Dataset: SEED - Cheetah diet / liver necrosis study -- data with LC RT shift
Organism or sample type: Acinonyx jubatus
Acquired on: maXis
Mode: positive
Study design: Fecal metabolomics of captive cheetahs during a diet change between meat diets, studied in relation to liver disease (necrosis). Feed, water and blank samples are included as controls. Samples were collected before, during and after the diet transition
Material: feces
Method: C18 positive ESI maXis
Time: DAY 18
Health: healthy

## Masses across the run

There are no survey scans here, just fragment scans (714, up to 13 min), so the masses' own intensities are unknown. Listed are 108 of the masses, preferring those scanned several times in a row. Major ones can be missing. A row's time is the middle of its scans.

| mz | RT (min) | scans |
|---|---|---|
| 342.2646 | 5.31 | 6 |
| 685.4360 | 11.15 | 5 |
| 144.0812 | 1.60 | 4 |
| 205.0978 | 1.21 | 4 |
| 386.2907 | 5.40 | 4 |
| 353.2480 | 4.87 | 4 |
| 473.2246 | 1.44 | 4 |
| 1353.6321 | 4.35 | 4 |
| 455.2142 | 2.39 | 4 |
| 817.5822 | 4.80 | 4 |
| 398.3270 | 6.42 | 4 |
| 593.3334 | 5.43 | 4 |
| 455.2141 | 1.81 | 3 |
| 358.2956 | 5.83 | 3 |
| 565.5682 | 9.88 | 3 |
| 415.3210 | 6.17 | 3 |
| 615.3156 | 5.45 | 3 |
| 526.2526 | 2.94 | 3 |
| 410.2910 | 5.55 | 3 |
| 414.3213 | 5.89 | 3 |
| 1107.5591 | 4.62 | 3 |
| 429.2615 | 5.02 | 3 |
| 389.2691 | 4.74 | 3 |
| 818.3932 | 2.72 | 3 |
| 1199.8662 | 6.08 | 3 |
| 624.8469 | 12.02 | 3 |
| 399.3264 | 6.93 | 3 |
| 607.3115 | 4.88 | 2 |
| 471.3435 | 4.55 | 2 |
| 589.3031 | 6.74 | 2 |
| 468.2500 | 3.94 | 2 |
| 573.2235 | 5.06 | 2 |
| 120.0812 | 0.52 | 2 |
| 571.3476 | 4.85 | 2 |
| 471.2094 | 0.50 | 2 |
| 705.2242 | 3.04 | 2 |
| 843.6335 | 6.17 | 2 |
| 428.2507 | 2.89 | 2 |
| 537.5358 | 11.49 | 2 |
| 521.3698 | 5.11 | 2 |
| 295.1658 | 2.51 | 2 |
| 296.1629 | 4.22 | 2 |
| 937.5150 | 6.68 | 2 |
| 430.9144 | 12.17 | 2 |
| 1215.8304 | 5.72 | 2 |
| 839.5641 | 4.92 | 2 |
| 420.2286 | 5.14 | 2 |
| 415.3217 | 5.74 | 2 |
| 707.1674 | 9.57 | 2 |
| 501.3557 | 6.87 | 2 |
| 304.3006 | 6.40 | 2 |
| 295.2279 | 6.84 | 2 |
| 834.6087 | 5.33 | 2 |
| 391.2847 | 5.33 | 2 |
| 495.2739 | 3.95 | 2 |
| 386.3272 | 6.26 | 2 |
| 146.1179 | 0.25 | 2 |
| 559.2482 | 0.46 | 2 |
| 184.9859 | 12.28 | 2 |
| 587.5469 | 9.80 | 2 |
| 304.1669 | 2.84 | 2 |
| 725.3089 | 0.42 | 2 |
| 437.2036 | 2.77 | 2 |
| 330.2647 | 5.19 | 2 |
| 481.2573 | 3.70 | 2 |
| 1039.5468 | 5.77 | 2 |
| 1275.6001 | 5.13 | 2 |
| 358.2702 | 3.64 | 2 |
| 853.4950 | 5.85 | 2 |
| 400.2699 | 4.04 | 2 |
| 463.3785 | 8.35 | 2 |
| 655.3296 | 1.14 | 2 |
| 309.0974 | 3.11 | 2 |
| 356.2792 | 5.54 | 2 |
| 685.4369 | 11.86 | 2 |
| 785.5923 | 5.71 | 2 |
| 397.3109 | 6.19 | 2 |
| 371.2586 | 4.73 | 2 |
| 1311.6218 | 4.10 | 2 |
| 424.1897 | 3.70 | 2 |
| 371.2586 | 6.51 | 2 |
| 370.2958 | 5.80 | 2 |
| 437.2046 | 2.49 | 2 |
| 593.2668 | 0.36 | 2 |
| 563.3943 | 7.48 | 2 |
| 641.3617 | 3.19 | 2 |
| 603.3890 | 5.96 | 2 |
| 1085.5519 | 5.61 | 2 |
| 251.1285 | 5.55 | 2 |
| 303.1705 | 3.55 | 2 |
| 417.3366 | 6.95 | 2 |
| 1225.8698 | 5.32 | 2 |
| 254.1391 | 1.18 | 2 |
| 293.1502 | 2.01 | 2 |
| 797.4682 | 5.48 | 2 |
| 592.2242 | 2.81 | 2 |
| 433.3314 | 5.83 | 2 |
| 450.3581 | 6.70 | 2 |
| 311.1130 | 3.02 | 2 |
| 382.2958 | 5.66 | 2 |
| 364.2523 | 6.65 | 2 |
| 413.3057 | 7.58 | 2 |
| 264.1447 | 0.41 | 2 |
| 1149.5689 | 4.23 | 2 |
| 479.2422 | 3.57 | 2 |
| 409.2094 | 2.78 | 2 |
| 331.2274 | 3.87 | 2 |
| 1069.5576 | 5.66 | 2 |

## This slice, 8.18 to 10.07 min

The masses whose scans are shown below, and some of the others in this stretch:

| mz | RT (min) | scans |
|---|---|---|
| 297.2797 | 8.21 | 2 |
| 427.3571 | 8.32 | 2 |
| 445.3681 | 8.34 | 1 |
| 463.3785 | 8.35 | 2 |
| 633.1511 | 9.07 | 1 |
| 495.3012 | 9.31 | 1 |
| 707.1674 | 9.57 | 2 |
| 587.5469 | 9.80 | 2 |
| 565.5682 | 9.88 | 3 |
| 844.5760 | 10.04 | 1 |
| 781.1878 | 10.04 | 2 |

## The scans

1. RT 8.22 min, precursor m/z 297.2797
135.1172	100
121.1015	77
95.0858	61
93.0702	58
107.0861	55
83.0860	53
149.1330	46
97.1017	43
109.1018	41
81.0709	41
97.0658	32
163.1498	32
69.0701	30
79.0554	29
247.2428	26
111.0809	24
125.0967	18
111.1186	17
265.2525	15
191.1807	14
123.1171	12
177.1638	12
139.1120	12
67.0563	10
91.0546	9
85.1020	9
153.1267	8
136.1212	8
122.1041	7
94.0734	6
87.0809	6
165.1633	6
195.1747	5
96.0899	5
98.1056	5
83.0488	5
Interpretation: C19H37O2+; most likely C19H36O2 as [M+H]+. No structure assigned. Class: Fatty Acyls.
Peak formulas, by exact mass:
  69.0701 C5H9+
  79.0554 C6H7+
  81.0709 C6H9+
  83.0488 C5H7O+
  83.0860 C6H11+
  85.1020 C6H13+
  87.0809 C5H11O+
  91.0546 C7H7+
  93.0702 C7H9+
  95.0858 C7H11+
  97.0658 C6H9O+
  97.1017 C7H13+
  107.0861 C8H11+
  109.1018 C8H13+
  111.0809 C7H11O+
  121.1015 C9H13+
  123.1171 C9H15+
  125.0967 C8H13O+
  135.1172 C10H15+
  139.1120 C9H15O+
  149.1330 C11H17+
  195.1747 C13H23O+
  247.2428 C18H31+
  265.2525 C18H33O+ (CH4O lost)

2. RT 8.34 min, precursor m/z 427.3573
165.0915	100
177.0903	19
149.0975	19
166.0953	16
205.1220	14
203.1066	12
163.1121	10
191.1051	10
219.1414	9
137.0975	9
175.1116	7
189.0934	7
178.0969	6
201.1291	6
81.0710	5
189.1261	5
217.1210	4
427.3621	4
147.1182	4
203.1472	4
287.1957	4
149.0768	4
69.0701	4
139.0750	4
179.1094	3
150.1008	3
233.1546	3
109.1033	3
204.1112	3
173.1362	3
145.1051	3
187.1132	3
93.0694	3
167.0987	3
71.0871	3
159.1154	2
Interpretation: C29H47O2+; most likely C29H46O2 as [M+H]+. No structure assigned. Class: Prenol lipids. A better scan would help confirm this.
Peak formulas, by exact mass:
  81.0710 C6H9+
  149.0975 C10H13O+
  163.1121 C11H15O+
  165.0915 C10H13O2+
  175.1116 C12H15O+
  201.1291 C14H17O+
  203.1066 C13H15O2+
  205.1220 C13H17O2+
  427.3621 C29H47O2+ (precursor)

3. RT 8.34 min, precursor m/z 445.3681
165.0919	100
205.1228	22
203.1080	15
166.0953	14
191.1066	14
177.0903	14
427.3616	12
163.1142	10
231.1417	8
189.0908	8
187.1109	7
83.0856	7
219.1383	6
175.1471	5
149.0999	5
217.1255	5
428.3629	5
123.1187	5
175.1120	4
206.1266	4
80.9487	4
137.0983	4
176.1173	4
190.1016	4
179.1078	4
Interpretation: Composition C29H49O3+; not identified further. Class: Prenol lipids. A better scan would help confirm this.
Peak formulas, by exact mass:
  83.0856 C6H11+
  165.0919 C10H13O2+
  175.1120 C12H15O+
  189.0908 C12H13O2+
  191.1066 C12H15O2+
  203.1080 C13H15O2+
  205.1228 C13H17O2+
  219.1383 C14H19O2+
Candidates for C29H48O3 [M+H]+, with the chance of each:
  Cc1c(C)c2c(c(C)c1O)CC(=O)C(C)(CCCC(C)CCCC(C)CCCC(C)C)O2, p=0.08
  Cc1c(C)c2c(c(C)c1O)CCC(C)(CCCC(C)CCCC(C)CCCC1(C)CO1)O2 (in silico), p=0.06
  Cc1c(C)c2c(c(C)c1O)CCC(C)(CCCC(C)CCCC(C)CCC1OC1(C)C)O2 (in silico), p=0.03
  none of these, p=0.83

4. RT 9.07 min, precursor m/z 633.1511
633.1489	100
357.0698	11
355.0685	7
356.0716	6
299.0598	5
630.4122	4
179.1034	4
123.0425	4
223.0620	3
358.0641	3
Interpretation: Likely siloxane background ion.

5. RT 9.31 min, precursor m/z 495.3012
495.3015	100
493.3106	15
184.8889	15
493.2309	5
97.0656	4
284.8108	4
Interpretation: Best ion formula, uncertain: C33H39N2O2+. A better scan would help confirm this.

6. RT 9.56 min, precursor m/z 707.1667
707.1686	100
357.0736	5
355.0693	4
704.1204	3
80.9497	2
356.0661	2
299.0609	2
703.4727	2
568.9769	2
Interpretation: Likely siloxane background ion. A better scan would help confirm this.

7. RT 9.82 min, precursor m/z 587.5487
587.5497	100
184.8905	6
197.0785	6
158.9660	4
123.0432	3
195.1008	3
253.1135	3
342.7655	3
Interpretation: Likely inorganic or metal-containing ion. A better scan would help confirm this.

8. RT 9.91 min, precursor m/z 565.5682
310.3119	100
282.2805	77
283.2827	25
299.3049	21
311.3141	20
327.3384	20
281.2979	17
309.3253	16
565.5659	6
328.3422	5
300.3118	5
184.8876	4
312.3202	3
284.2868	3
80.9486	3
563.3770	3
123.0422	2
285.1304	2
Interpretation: Best ion formula, uncertain: C36H73N2O2+. The call may need more than this one scan.
Peak formulas, by exact mass:
  282.2805 C18H36NO+
  310.3119 C20H40NO+
  327.3384 C20H43N2O+
  565.5659 C36H73N2O2+ (precursor)
Candidates for C36H72N2O2 [M+H]+, with the chance of each:
  N-[2-(hexadecanoylamino)ethyl]octadecanamide, CCCCCCCCCCCCCCCCCC(=O)NCCNC(=O)CCCCCCCCCCCCCCC, p=0.11
  CCCCCCCCCCCCCCCC(=O)NCCN(CC)C(=O)CCCCCCCCCCCCCCC (in silico), p=0.05
  none of these, p=0.84

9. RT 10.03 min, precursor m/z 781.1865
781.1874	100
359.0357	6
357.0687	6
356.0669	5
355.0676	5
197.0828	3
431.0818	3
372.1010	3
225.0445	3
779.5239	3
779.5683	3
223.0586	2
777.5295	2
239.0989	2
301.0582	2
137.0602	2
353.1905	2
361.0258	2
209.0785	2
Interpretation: Likely siloxane background ion. A better scan would help confirm this.

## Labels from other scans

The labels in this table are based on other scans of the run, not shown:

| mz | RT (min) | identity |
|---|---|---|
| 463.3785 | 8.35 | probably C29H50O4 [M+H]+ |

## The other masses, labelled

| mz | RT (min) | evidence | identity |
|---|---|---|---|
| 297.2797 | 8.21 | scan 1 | probably C19H36O2 [M+H]+ |
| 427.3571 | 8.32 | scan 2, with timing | probably [M+H-2H2O]+ of the molecule that gives 463.3785 (C29H50O4) |
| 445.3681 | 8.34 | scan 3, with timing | probably [M+H-H2O]+ of the molecule that gives 463.3785 (C29H50O4) |
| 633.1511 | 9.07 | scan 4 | probably a siloxane background ion |
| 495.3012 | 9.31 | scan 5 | tentatively C33H39N2O2+ |
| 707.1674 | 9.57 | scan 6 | probably a siloxane background ion |
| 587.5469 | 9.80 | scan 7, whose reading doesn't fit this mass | no label |
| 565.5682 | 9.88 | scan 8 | tentatively C36H73N2O2+ |
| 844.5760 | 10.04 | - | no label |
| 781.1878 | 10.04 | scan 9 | probably a siloxane background ion |

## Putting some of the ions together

- At 8.35 min, 3 masses probably come from one molecule, C29H50O4: 463.3785 [M+H]+, 445.3681 [M+H-H2O]+ and 427.3571 [M+H-2H2O]+.